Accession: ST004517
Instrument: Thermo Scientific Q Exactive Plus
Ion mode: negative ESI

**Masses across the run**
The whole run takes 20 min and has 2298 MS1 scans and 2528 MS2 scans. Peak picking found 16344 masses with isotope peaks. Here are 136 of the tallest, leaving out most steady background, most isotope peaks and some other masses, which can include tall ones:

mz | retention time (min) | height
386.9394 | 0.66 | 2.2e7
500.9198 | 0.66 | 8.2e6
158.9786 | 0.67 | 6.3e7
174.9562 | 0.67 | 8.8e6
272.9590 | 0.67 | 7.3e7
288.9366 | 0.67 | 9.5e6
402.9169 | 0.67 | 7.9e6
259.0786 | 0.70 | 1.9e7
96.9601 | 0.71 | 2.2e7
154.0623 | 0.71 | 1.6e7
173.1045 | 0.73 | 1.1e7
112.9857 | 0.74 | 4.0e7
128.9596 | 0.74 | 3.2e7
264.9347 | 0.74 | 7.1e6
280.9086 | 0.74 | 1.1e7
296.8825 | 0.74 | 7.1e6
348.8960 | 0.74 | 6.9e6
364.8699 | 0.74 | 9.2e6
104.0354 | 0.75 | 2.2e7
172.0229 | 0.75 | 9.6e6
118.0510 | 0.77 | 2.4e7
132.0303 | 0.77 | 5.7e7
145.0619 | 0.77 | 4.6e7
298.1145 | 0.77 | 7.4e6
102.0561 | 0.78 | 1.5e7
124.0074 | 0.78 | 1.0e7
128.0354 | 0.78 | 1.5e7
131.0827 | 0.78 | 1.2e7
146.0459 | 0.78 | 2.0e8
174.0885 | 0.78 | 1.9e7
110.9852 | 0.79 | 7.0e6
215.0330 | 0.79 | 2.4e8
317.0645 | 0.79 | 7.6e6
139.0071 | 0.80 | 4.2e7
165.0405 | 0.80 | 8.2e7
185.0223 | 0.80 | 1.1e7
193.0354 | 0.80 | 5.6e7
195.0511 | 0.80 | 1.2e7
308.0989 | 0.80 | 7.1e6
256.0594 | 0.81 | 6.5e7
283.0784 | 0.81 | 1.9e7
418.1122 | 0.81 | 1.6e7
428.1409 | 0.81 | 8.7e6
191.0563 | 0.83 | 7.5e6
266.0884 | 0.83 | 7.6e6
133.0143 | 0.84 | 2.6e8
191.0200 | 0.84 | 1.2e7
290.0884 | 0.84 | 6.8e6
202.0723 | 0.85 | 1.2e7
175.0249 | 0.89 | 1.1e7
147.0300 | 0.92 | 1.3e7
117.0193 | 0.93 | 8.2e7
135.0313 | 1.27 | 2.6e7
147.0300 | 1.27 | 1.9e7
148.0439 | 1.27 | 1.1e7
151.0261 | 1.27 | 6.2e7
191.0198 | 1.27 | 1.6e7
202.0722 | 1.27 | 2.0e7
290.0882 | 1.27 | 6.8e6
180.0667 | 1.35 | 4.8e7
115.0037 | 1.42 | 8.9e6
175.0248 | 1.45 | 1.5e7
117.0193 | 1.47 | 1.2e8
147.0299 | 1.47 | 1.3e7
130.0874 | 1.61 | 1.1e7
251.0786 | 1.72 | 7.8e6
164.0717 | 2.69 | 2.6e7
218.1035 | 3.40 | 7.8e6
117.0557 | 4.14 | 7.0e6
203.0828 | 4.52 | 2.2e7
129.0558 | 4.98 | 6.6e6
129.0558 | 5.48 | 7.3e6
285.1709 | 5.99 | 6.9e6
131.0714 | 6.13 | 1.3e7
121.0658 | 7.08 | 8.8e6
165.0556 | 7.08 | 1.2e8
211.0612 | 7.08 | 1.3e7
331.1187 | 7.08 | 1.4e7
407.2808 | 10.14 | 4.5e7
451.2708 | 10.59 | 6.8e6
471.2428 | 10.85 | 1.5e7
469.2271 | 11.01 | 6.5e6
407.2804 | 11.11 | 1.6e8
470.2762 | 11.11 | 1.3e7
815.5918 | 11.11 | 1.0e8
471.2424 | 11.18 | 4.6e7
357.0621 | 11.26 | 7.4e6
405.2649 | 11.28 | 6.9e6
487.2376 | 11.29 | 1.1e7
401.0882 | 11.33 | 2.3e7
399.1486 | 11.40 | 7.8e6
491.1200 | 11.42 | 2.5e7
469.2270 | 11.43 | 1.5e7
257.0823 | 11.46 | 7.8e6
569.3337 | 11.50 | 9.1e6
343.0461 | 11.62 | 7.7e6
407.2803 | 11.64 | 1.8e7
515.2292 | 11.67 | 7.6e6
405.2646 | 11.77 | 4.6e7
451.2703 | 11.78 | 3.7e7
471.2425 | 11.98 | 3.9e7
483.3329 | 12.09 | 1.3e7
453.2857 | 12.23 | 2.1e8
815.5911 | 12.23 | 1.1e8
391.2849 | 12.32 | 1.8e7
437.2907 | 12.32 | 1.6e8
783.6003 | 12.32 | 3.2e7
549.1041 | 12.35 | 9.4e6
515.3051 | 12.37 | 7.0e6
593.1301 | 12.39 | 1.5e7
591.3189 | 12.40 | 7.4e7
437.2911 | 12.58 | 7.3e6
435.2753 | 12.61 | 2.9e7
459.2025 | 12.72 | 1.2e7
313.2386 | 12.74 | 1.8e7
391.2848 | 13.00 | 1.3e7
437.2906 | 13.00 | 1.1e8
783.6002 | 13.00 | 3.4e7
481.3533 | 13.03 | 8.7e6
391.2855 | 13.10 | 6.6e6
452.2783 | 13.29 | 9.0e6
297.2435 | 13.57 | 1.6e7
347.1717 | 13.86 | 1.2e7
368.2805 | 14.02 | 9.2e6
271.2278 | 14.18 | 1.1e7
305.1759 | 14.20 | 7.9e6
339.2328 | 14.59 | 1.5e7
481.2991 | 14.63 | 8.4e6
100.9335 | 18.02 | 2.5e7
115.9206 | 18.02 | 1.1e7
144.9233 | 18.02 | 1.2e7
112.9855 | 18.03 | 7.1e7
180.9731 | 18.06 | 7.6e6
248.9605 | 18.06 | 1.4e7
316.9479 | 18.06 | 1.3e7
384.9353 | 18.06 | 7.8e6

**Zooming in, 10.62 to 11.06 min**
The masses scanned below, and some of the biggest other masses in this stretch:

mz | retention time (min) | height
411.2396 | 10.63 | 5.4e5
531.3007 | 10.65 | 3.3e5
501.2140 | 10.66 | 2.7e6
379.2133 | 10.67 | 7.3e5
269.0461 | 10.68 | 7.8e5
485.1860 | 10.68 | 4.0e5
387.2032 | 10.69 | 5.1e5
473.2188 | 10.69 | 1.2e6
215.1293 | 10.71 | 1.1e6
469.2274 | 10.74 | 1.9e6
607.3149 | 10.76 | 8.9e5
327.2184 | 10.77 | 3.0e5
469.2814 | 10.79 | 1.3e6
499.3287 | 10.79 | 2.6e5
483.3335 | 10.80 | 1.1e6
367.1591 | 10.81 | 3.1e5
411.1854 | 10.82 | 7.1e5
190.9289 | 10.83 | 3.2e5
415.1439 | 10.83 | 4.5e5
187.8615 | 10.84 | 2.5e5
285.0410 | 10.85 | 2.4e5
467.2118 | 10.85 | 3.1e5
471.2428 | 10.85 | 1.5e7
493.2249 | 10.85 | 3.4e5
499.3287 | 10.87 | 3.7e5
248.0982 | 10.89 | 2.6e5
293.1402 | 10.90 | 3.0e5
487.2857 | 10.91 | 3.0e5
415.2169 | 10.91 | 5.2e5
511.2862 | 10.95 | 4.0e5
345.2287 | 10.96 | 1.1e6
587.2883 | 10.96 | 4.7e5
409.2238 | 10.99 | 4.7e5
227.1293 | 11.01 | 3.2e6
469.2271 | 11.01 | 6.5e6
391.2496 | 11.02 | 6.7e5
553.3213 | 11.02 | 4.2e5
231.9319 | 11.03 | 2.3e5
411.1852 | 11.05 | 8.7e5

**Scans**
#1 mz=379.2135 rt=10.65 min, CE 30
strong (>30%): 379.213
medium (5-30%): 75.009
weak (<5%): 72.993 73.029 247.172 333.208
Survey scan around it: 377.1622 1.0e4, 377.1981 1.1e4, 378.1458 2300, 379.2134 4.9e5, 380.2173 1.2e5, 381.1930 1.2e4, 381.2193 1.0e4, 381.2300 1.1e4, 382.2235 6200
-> The ion is C21H31O6-. Class: Steroids and steroid derivatives.
Peaks: 72.993 C2HO3-; 73.029 C3H5O2-; 75.009 C2H3O3-; 333.208 C20H29O4-; 379.213 C21H31O6- (precursor)

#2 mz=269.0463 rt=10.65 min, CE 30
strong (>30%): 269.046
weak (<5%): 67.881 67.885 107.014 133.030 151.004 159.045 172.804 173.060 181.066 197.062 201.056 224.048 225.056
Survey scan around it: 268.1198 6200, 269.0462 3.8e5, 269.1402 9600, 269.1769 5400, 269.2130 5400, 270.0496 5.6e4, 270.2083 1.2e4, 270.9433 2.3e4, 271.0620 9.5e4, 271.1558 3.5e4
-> The ion is C15H9O5-.

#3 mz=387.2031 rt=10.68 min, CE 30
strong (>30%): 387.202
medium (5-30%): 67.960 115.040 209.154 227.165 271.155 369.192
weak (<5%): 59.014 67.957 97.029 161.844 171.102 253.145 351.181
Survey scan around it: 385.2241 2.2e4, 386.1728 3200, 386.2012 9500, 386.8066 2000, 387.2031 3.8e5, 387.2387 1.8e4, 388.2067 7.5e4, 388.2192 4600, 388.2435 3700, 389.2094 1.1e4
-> Likely formula C19H32O8 ([M-H]-, ion C19H31O8-). Class: Fatty Acyls.
Peaks: 59.014 C2H3O2-; 97.029 C5H5O2-; 115.040 C5H7O3-; 171.102 C9H15O3-; 209.154 C13H21O2-; 227.165 C13H23O3-; 253.145 C14H21O4-; 271.155 C14H23O5-; 351.181 C19H27O6-; 369.192 C19H29O7-; 387.202 C19H31O8- (precursor)

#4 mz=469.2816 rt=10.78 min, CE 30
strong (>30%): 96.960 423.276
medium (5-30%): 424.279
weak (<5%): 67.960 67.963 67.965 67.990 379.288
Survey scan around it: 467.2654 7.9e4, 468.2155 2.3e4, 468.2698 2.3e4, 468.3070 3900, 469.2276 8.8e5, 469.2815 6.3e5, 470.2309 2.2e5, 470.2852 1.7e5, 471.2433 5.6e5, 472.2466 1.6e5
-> Ion formula probably C25H41O8-. The spectrum may be mixed.

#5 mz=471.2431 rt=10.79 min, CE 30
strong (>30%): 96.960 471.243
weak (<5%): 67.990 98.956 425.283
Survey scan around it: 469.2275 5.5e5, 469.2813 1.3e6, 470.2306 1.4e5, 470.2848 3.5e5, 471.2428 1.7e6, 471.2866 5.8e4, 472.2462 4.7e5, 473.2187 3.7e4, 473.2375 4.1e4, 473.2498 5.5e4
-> Ion formula probably C24H39O7S-. Class: Steroids and steroid derivatives.
Peaks: 96.960 HO4S-; 471.243 C24H39O7S- (precursor)
Chance of each structure for C24H40O7S [M-H]-: 3-Ketopetromyzonol sulfate, CC(CCCOS(=O)(=O)O)C1CCC2C3C(O)CC4CC(=O)CCC4(C)C3CC(O)C12C (11%); CC(CCC(=O)O)C1CCC2C3CCC4CC(OS(=O)(=O)O)CCC4(C)C3CC(O)C12C (9%); Ursodeoxycholic acid 3-sulfate, CC(CCC(=O)O)C1CCC2C3C(O)CC4CC(OS(=O)(=O)O)CCC4(C)C3CCC12C (9%); deoxycholic acid 12-sulfate, CC(CCC(=O)O)C1CCC2C3CCC4CC(O)CCC4(C)C3CC(OS(=O)(=O)O)C12C (7%); other (64%)

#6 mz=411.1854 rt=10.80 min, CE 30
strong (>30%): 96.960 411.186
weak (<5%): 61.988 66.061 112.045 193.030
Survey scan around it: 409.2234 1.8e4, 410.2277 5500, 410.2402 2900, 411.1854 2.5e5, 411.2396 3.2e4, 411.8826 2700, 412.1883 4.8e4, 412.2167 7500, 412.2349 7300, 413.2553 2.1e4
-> Ion formula probably C21H31O6S-.
Peaks: 96.960 HO4S-; 411.186 C21H31O6S- (precursor)
Chance of each structure for C21H32O6S [M-H]-: 17-Hydroxypregnenolone sulfate, CC(=O)C1(O)CCC2C3CC=C4CC(OS(=O)(=O)O)CCC4(C)C3CCC21C (37%); other (63%)

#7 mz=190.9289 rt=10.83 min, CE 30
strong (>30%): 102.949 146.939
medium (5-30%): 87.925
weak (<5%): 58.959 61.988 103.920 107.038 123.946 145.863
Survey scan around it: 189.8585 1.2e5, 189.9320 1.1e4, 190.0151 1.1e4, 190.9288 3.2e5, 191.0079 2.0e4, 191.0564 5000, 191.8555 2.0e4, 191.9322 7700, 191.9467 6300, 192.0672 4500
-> Reads as inorganic or metal-containing ion.

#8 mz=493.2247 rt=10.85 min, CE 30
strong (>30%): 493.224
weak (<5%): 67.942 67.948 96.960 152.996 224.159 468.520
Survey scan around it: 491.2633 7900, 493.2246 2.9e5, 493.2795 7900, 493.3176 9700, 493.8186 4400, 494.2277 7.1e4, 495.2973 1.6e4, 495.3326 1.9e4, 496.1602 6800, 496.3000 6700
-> Likely formula C24H40O7S ([M+Na-2H]-, ion C24H38NaO7S-). Another ion of the same compound would help confirm this.
Peaks: 96.960 HO4S-; 493.224 C24H38NaO7S- (precursor)

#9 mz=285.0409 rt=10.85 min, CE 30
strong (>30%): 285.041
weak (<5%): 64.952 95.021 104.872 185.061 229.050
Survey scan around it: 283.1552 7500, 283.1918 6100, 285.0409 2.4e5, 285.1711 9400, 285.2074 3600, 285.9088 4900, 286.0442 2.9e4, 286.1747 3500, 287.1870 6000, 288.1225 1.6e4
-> Ion formula probably C15H9O6-.

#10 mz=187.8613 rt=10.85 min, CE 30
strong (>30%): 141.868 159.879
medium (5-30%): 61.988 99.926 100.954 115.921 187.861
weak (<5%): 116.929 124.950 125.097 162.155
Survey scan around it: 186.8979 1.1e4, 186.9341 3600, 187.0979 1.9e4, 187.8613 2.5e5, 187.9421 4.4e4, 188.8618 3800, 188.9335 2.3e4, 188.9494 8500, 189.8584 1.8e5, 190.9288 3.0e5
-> Reads as inorganic or metal-containing ion.

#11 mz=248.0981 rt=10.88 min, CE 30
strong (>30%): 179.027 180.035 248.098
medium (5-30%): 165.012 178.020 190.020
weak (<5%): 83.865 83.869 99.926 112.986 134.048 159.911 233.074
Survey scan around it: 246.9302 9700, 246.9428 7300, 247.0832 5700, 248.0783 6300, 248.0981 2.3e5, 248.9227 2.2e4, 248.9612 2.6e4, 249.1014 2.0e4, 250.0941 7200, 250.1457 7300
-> Likely formula C11H15N5S ([M-H]-, ion C11H14N5S-). Class: Imidazopyrimidines.
Peaks: 134.048 C5H4N5-; 165.012 C5H3N5S-•; 178.020 C6H4N5S-; 179.027 C6H5N5S-•; 180.035 C6H6N5S-; 190.020 C7H4N5S-; 248.098 C11H14N5S- (precursor)
Chance of each structure for C11H15N5S [M-H]-: N-(3-methylbut-2-enyl)-2-methylsulfanyl-7H-purin-6-amine, CSc1nc(NCC=C(C)C)c2[nH]cnc2n1 (43%); N-(3-methylbut-2-enyl)-8-methylsulfanyl-7H-purin-6-amine, CSc1nc2ncnc(NCC=C(C)C)c2[nH]1 (9%); other (48%)

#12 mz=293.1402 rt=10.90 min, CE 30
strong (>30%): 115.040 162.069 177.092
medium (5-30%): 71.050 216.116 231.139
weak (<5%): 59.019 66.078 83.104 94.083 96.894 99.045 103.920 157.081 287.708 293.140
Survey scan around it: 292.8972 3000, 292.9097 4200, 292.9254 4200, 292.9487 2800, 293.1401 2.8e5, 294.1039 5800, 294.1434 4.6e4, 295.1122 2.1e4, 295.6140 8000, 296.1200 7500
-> The ion is C16H21O5-.
Peaks: 71.050 C4H7O-; 99.045 C5H7O2-; 115.040 C5H7O3-; 162.069 C10H10O2-•; 177.092 C11H13O2-; 216.116 C14H16O2-•; 231.139 C15H19O2-; 293.140 C16H21O5- (precursor)

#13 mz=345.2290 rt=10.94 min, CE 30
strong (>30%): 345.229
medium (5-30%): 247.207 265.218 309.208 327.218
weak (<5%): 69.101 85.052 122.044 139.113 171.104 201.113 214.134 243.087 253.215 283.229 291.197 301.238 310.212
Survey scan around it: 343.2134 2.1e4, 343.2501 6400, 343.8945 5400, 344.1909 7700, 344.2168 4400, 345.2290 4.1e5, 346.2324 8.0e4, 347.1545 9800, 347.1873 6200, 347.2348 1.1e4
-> Likely formula C18H34O6 ([M-H]-, ion C18H33O6-). Class: Fatty Acyls.
Peaks: 139.113 C9H15O-; 201.113 C10H17O4-; 247.207 C17H27O-; 265.218 C17H29O2-; 291.197 C18H27O3-; 301.238 C17H33O4-; 309.208 C18H29O4-; 327.218 C18H31O5-; 345.229 C18H33O6- (precursor)

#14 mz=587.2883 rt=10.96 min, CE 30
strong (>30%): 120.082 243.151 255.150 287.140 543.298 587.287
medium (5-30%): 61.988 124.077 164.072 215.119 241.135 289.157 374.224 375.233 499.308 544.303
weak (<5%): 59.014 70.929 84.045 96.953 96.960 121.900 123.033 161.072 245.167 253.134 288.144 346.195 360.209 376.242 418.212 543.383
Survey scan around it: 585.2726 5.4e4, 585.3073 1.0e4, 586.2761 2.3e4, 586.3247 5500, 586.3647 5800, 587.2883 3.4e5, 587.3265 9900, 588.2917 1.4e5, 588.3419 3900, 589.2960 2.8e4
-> Likely formula C33H40N4O6 ([M-H]-, ion C33H39N4O6-). Class: Tetrapyrroles and derivatives.
Peaks: 59.014 C2H3O2-; 120.082 C8H10N-; 124.077 C7H10NO-; 164.072 C9H10NO2-; 215.119 C13H15N2O-; 241.135 C15H17N2O-; 243.151 C15H19N2O-; 245.167 C15H21N2O-; 255.150 C16H19N2O-; 287.140 C16H19N2O3-; 374.224 C24H28N3O-; 375.233 C26H31O2-; 418.212 C25H28N3O3-; 499.308 C31H39N4O2-; 543.298 C32H39N4O4-; 587.287 C33H39N4O6- (precursor)
Chance of each structure for C33H40N4O6 [M-H]-: CCC1=C(C)C(C=c2[nH]c(=Cc3[nH]c(CC4NC(=O)C(C)=C4CC)c(C)c3CCC(=O)O)c(CCC(=O)O)c2C)=NC1=O (26%); C=CC1=C(C)C(=O)NC1Cc1[nH]c(Cc2[nH]c3c(c2C)C(=O)CC3=C2NC(C(=O)O)C(C)C2CCC(=O)O)c(CC)c1C (7%); CCC1=C(C)C(=O)NC1=Cc1[nH]c(Cc2[nH]c(C=C3NC(=O)C(C)=C3CC)c(CCC(=O)O)c2C)c(C)c1CCC(=O)O (4%); other (63%)

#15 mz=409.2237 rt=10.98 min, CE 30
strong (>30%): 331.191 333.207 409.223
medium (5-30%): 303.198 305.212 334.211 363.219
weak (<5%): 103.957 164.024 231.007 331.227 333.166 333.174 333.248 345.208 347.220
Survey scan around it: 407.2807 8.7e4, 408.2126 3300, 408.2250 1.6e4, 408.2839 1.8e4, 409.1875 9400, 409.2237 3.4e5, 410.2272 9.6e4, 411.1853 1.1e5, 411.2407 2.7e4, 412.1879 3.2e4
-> The ion is C22H33O7-.
Peaks: 305.212 C19H29O3-; 331.191 C20H27O4-; 333.207 C20H29O4-; 363.219 C21H31O5-; 409.223 C22H33O7- (precursor)

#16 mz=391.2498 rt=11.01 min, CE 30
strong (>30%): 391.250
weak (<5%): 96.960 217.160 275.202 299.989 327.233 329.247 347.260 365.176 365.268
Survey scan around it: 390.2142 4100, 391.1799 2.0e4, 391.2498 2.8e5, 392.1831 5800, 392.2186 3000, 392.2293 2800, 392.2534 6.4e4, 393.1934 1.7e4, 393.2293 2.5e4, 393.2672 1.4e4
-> Likely formula C23H36O5 ([M-H]-, ion C23H35O5-). Class: Steroids and steroid derivatives.
Peaks: 217.160 C15H21O-; 275.202 C18H27O2-; 327.233 C22H31O2-; 329.247 C22H33O2-; 347.260 C22H35O3-; 391.250 C23H35O5- (precursor)
Chance of each structure for C23H36O5 [M-H]-: CC(CC(=O)O)C1CCC2C3C(=O)CC4CC(O)CCC4(C)C3CC(O)C12C (42%); CC12CCC(=O)CC1CC(O)C1C2CC(O)C2(C)C(CCCC(=O)O)CCC12 (11%); other (47%)

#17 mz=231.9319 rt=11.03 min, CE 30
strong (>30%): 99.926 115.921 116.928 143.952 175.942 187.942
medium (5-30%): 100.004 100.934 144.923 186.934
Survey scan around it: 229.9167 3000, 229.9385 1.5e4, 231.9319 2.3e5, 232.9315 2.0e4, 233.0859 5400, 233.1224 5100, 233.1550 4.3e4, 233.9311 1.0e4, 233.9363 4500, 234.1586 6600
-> Reads as inorganic or metal-containing ion.

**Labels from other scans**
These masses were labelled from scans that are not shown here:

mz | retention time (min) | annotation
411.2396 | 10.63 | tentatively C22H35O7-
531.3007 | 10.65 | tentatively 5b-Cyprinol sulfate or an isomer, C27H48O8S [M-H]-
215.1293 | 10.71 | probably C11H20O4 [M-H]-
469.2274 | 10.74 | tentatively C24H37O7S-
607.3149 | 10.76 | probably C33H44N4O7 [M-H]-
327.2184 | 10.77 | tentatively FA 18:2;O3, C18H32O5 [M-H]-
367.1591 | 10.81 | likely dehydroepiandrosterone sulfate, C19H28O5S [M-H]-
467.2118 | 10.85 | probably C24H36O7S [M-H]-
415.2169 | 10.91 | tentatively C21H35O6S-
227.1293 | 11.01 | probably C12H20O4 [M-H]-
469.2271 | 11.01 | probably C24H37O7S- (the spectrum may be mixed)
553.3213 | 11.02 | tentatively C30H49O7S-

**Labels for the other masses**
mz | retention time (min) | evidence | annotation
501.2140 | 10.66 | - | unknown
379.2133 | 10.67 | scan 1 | C21H31O6-
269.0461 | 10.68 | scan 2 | probably C15H9O5-
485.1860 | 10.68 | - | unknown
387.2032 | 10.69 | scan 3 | probably C19H32O8 [M-H]-
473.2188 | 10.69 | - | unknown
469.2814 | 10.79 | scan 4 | tentatively C25H41O8- (the spectrum may be mixed)
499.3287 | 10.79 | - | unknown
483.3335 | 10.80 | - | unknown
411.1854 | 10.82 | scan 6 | tentatively C21H31O6S-
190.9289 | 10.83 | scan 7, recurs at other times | probably an inorganic or metal-containing ion (perhaps background, or a peak's tail)
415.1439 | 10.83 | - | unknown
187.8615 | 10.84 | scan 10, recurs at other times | probably an inorganic or metal-containing ion (perhaps background, or a peak's tail)
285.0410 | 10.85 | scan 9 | tentatively C15H9O6-
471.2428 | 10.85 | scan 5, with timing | probably [M-H]- of the molecule that gives 493.2249 (C24H40O7S)
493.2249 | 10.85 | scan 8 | probably C24H40O7S [M+Na-2H]-
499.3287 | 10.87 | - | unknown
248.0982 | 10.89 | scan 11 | probably C11H15N5S [M-H]-
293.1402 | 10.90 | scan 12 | C16H21O5-
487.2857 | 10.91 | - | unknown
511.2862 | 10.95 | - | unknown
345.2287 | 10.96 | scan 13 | probably C18H34O6 [M-H]-
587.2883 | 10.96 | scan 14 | probably C33H40N4O6 [M-H]-
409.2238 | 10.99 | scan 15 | C22H33O7-
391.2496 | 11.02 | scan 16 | probably C23H36O5 [M-H]-
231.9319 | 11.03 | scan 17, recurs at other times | probably an inorganic or metal-containing ion (perhaps background, or a peak's tail)
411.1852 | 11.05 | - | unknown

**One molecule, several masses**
- At 10.85 min, 2 masses probably come from one molecule, C24H40O7S: 493.2249 [M+Na-2H]- and 471.2428 [M-H]-.